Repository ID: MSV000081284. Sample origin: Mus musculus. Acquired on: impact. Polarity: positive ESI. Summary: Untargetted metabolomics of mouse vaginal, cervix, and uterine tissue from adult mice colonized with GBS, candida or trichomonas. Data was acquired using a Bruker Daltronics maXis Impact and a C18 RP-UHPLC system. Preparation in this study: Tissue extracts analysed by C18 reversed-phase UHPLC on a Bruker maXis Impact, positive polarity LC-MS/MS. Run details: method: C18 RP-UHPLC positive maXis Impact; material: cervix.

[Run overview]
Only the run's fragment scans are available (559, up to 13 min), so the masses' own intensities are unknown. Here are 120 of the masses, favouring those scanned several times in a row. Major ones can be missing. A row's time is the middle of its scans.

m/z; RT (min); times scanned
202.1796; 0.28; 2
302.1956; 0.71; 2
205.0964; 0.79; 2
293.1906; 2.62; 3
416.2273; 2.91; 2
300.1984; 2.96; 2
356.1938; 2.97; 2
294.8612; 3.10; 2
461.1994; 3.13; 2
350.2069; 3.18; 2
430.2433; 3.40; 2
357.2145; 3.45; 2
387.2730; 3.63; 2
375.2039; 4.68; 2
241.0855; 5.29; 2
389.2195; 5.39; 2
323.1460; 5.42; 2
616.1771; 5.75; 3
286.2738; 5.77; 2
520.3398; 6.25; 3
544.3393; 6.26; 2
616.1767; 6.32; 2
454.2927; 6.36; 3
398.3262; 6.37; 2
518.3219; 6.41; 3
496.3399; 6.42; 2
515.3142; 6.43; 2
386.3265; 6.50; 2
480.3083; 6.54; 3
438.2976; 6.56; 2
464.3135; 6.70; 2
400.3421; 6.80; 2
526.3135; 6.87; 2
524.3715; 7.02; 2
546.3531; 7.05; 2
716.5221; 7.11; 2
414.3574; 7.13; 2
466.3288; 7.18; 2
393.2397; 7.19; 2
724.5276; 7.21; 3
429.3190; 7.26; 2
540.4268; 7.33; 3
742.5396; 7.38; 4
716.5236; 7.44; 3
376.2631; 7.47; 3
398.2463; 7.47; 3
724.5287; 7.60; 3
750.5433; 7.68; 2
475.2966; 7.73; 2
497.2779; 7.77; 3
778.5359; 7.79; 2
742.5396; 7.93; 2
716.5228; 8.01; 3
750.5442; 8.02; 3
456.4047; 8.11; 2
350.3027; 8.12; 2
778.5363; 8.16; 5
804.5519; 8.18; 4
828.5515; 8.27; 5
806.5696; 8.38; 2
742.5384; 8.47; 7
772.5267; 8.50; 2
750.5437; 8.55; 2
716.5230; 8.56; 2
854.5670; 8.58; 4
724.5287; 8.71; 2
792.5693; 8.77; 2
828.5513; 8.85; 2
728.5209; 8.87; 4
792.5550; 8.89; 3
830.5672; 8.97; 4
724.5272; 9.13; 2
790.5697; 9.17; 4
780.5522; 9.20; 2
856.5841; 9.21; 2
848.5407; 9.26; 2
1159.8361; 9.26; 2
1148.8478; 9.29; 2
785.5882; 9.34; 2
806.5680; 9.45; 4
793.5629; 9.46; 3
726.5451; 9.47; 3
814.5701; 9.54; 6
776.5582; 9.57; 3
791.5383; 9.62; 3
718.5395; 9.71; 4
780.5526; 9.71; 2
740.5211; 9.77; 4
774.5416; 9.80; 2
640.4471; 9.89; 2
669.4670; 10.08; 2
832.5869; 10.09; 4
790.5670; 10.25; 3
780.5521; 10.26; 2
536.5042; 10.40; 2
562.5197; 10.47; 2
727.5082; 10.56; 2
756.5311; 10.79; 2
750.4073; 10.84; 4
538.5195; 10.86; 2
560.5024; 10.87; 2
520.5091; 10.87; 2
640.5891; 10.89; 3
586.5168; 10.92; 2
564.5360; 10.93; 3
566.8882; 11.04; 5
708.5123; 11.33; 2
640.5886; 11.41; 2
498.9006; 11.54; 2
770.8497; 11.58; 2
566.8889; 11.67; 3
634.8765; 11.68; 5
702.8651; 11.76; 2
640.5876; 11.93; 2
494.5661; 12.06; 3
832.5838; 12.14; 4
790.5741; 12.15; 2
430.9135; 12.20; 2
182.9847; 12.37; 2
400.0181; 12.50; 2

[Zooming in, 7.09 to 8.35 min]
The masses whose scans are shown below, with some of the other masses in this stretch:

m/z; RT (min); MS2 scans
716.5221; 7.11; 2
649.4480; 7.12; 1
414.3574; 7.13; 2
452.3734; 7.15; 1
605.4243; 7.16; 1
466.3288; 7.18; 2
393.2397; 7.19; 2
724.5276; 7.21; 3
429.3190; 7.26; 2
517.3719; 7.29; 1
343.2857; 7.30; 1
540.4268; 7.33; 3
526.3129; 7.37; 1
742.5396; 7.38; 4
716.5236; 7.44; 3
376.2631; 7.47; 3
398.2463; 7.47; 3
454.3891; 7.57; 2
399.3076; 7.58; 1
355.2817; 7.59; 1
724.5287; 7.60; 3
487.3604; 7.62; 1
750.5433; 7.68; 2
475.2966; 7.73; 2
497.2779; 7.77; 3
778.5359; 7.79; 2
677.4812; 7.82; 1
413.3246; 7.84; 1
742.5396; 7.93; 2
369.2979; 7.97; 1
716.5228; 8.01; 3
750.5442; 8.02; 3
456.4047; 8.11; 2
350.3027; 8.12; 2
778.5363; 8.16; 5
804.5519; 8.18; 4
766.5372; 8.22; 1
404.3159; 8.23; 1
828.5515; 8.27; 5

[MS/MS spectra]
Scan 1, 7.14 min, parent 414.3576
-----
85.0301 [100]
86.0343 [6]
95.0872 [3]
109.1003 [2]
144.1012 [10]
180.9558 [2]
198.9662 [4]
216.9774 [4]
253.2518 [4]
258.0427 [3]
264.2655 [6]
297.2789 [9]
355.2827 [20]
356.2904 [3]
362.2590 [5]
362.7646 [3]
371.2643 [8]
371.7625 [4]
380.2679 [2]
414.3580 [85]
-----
Ion formula C24H48NO4+; adduct and structure open. This scan alone may not settle the call.

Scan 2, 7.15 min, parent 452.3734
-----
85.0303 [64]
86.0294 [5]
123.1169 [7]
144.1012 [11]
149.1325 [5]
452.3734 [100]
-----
Ion formula C27H50NO4+; adduct and structure open.

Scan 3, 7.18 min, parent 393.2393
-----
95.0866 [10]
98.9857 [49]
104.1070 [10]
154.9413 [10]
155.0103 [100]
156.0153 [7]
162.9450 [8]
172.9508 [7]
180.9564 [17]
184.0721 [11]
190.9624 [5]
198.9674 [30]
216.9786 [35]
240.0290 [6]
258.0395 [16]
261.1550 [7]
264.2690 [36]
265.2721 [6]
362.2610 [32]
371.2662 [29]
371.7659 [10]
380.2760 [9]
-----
Tentative composition C19H38O6P+. Much of the strong signal is not assigned to this ion.

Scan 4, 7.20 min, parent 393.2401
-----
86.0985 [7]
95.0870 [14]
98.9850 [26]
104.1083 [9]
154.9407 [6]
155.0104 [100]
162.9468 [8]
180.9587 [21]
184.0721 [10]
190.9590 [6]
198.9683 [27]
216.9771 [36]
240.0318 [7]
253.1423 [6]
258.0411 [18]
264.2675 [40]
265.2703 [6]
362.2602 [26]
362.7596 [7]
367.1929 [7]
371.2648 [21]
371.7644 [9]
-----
Tentative composition C19H38O6P+.

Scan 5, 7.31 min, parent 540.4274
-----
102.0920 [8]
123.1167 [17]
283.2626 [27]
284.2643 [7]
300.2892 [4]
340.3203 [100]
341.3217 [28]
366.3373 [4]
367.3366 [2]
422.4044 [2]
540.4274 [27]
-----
C31H58NO6+; most likely C31H57NO6 as [M+H]+. No structure assigned. (p = 0.81). Likely class: Fatty Acyls.
Candidates for C31H57NO6 [M+H]+, with the chance of each:
  CCCCCCCCCCCCCCCC(=O)OCCN1C(C)(C)CC(OC(=O)CCC(=O)O)CC1(C)C (in silico): 23%
  not listed: 77%
Assigned peaks:
  540.4274: C31H58NO6+ precursor
  366.3373: C23H44NO2+
  340.3203: C21H42NO2+
  283.2626: C18H35O2+
  123.1167: C9H15+
  102.0920: C5H12NO+

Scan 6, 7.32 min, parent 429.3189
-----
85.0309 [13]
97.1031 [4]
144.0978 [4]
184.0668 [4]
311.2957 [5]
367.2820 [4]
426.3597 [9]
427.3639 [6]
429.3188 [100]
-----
Tentative composition C24H45O6+. This scan alone may not settle the call.

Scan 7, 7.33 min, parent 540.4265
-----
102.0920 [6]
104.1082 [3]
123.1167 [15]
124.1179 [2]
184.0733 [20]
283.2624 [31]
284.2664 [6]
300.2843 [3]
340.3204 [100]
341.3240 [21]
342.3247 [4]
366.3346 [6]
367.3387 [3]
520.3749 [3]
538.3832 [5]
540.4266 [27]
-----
C31H58NO6+; most likely C31H57NO6 as [M+H]+. No structure assigned. (p = 0.76). Likely class: Fatty Acyls. This scan alone may not settle the call.
Candidates for C31H57NO6 [M+H]+, with the chance of each:
  CCCCCCCCCCCCCCCC(=O)OCCN1C(C)(C)CC(OC(=O)CCC(=O)O)CC1(C)C (in silico): 18%
  not listed: 82%
Assigned peaks:
  540.4266: C31H58NO6+ precursor
  366.3346: C23H44NO2+
  340.3204: C21H42NO2+
  283.2624: C18H35O2+
  123.1167: C9H15+
  102.0920: C5H12NO+

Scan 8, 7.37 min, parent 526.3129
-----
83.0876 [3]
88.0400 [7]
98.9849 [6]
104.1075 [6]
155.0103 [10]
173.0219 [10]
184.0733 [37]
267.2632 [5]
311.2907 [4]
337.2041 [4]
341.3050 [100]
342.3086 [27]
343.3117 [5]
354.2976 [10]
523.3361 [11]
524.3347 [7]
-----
Tentatively the lipid LPS 18:0 (C24H48NO9P, [M+H]+). (p = 0.56).
Assigned peaks:
  341.3050: C21H41O3+
  155.0103: C3H8O5P+
  104.1075: C5H14NO+
  98.9849: H4O4P+
  88.0400: C3H6NO2+

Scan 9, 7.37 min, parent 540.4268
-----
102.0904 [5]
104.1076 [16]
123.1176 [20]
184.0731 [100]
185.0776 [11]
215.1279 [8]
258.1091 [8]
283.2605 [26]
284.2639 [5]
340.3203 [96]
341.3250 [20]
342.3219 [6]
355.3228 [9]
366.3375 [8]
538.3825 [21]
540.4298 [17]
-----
Fragments with one fitting formula: 123.1176 C9H15+, 104.1076 C5H14NO+. Possible markers: 104.1076 (choline). No formula scored well. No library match.

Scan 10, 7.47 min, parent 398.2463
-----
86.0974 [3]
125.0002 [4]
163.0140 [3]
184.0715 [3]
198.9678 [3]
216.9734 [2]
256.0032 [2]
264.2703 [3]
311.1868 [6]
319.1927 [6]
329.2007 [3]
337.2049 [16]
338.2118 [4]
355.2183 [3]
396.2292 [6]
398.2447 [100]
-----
Ion formula C26H33NNaO+; adduct and structure open. This ion alone may not settle the call.

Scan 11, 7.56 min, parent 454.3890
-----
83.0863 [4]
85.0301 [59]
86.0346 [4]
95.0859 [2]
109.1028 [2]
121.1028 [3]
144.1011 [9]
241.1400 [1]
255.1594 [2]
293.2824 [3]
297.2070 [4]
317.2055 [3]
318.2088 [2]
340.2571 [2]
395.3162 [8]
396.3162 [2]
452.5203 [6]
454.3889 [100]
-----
Ion formula C27H52NO4+; adduct and structure open. This scan alone may not settle the call.

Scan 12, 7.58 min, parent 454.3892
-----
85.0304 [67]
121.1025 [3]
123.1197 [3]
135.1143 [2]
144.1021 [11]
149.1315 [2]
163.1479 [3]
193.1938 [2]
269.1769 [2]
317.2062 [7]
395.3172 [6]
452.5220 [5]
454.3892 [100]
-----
Ion formula C27H52NO4+; adduct and structure open. This scan alone may not settle the call.

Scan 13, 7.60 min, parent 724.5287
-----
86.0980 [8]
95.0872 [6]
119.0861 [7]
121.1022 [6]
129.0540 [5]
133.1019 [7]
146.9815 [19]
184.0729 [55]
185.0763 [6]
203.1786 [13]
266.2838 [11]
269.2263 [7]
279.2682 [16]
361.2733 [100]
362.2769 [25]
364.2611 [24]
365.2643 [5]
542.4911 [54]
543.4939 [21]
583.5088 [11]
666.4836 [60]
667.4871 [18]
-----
Ion formula C41H75NO7P+; adduct and structure open. (p = 0.99). Likely class: Glycerophospholipids.
Assigned peaks:
  666.4836: C38H69NO6P+ (loss of C3H6O)
  583.5088: C39H67O3+
  542.4911: C36H64NO2+
  364.2611: C18H39NO4P+
  361.2733: C23H37O3+
  279.2682: C19H35O+
  269.2263: C20H29+
  266.2838: C18H36N+
  203.1786: C15H23+
  133.1019: C10H13+
  129.0540: C6H9O3+
  119.0861: C9H11+

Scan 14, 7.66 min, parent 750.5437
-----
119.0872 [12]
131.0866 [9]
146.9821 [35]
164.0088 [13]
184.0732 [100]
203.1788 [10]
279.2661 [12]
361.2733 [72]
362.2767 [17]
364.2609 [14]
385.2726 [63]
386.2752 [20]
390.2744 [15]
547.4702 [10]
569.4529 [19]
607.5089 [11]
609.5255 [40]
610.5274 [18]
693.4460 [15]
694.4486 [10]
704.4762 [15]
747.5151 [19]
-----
Ion formula C43H77NO7P+; adduct and structure open. (p = 0.99). Likely class: Glycerophospholipids.
Assigned peaks:
  704.4762: C41H69O7P+•
  609.5255: C41H69O3+
  569.4529: C30H66O7P+
  547.4702: C35H63O4+
  390.2744: C24H38O4+•
  364.2609: C18H39NO4P+
  361.2733: C23H37O3+
  203.1788: C15H23+

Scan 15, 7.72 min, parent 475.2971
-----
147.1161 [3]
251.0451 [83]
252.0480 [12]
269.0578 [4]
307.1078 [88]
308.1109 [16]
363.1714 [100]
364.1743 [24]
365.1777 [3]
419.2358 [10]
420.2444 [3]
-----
C28H44O4P+; most likely C28H43O4P as [M+H]+. No structure assigned. (p = 0.90). Likely class: Organic phosphoric acids and derivatives.
Assigned peaks:
  419.2358: C24H36O4P+ (loss of C4H8)
  363.1714: C20H28O4P+
  307.1078: C16H20O4P+

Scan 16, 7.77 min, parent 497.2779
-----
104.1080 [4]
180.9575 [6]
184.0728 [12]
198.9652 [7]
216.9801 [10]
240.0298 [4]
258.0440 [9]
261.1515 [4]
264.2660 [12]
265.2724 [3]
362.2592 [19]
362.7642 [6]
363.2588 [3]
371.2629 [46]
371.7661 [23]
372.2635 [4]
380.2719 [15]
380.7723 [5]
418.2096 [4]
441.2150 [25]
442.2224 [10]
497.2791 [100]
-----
Comes out with scan 15, and together they fit one molecule, C28H43O4P, as [M+H]+ there and [M+Na]+ here. From this scan alone: [M+H]+ of C24H40N4O5S; best candidate, uncertain: Cc1c(C)c(S(=O)(=O)NC(N)=NCCCC(N)C(=O)OC(C)(C)C)c(C)c2c1OC(C)(C)CC2. This scan alone may not settle the call. (p = 0.52).
Candidates for C24H40N4O5S [M+H]+, with the chance of each:
  Cc1c(C)c(S(=O)(=O)NC(N)=NCCCC(N)C(=O)OC(C)(C)C)c(C)c2c1OC(C)(C)CC2: 52%
  not listed: 48%
Assigned peaks:
  497.2791: C24H41N4O5S+ precursor
  442.2224: C20H34N4O5S+•
  441.2150: C20H33N4O5S+ (loss of C4H8)
  380.2719: C21H38N3OS+
  371.2629: C21H39O3S+
  261.1515: C13H25O3S+
  258.0440: C10H12NO5S+

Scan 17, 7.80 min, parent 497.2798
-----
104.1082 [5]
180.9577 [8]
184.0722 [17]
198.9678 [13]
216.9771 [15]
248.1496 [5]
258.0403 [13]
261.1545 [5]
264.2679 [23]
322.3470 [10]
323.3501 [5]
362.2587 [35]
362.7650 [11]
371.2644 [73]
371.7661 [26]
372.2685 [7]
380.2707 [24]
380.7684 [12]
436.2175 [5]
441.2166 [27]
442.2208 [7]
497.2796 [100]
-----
Comes out with scan 15, and together they fit one molecule, C28H43O4P, as [M+H]+ there and [M+Na]+ here. From this scan alone: [M+H]+ of C24H40N4O5S; best candidate, uncertain: Cc1c(C)c(S(=O)(=O)NC(N)=NCCCC(N)C(=O)OC(C)(C)C)c(C)c2c1OC(C)(C)CC2. This scan alone may not settle the call. (p = 0.53).
Candidates for C24H40N4O5S [M+H]+, with the chance of each:
  Cc1c(C)c(S(=O)(=O)NC(N)=NCCCC(N)C(=O)OC(C)(C)C)c(C)c2c1OC(C)(C)CC2: 53%
  not listed: 47%
Assigned peaks:
  497.2796: C24H41N4O5S+ precursor
  441.2166: C20H33N4O5S+ (loss of C4H8)
  371.2644: C18H35N4O4+
  264.2679: C18H34N+
  258.0403: C13H8NO5+
  248.1496: C11H22NO5+

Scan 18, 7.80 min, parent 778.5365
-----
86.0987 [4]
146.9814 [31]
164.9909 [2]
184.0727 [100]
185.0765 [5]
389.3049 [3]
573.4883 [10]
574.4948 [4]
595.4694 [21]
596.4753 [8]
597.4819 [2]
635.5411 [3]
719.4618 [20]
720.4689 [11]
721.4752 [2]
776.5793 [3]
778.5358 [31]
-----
[M+H]+ of PC 36:6, C44H76NO8P. (p = 0.98).
Assigned peaks:
  778.5358: C44H77NO8P+ precursor
  720.4689: C41H69O8P+•
  719.4618: C41H68O8P+ (loss of C3H9N)
  574.4948: C33H69NO4P+
  573.4883: C37H65O4+

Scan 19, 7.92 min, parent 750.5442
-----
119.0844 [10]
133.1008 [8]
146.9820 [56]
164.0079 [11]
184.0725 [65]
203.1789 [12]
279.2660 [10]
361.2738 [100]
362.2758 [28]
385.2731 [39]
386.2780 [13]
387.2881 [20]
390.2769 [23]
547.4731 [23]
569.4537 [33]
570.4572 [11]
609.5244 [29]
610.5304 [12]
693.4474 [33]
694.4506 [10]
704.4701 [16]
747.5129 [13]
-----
Ion formula C43H77NO7P+; adduct and structure open. (p = 0.96). Likely class: Glycerophospholipids.
Assigned peaks:
  609.5244: C41H69O3+
  547.4731: C35H63O4+
  387.2881: C25H39O3+
  361.2738: C23H37O3+
  203.1789: C15H23+
  133.1008: C10H13+

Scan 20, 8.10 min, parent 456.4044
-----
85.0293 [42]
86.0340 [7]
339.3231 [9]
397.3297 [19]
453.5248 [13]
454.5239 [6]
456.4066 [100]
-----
Ion formula C27H54NO4+; adduct and structure open. (p = 0.97). Likely class: Fatty Acyls. This scan alone may not settle the call.
Assigned peaks:
  456.4066: C27H54NO4+ precursor
  397.3297: C24H45O4+ (loss of C3H9N)
  85.0293: C4H5O2+

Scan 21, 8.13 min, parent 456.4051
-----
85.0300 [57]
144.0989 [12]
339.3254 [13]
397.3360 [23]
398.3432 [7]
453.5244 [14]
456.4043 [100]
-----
Ion formula C27H54NO4+; adduct and structure open. This scan alone may not settle the call.

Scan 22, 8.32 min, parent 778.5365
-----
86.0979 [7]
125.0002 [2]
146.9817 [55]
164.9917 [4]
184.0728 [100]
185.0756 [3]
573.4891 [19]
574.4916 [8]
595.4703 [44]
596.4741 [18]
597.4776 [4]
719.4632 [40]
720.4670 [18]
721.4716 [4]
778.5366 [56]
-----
Tentative composition C42H78NNaO8P+. (p = 0.87). Likely class: Glycerophospholipids.
Assigned peaks:
  778.5366: C42H78NNaO8P+ precursor
  719.4632: C39H69NaO8P+ (loss of C3H9N)
  573.4891: C37H65O4+
  164.9917: C2H7NaO5P+
  146.9817: C2H5NaO4P+

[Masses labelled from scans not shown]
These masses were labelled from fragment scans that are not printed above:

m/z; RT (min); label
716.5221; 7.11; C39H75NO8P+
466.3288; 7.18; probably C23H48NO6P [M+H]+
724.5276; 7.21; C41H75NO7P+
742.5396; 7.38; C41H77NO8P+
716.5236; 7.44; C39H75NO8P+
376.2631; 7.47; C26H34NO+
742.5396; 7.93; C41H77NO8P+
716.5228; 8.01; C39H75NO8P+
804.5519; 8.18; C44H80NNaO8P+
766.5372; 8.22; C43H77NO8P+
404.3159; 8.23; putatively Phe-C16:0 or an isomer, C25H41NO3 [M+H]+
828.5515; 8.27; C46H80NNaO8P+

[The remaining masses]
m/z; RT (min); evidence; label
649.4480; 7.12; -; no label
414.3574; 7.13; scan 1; probably C24H48NO4+
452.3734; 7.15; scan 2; probably C27H50NO4+
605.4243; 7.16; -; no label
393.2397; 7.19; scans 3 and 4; tentatively C19H38O6P+ (the spectrum may be mixed)
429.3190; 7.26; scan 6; tentatively C24H45O6+
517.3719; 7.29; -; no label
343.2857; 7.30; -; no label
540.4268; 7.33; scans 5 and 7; probably C31H57NO6 [M+H]+
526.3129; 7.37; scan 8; tentatively LPS 18:0, C24H48NO9P [M+H]+
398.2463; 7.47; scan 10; probably C26H33NNaO+
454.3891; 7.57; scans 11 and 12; probably C27H52NO4+
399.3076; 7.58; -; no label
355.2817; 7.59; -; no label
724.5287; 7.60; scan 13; C41H75NO7P+
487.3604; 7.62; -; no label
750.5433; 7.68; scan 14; C43H77NO7P+
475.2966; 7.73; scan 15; probably C28H43O4P [M+H]+
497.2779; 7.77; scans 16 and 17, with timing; tentatively Cc1c(C)c(S(=O)(=O)NC(N)=NCCCC(N)C(=O)OC(C)(C)C)c(C)c2c1OC(C)(C)CC2, C24H40N4O5S [M+H]+, though it may just be [M+Na]+ of the molecule that gives 475.2966 (C28H43O4P)
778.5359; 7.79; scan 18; PC 36:6, C44H76NO8P [M+H]+
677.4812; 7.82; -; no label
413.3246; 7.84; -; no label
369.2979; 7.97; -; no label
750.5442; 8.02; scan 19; C43H77NO7P+
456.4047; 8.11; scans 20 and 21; probably C27H54NO4+
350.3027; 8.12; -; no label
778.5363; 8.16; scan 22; tentatively C42H78NNaO8P+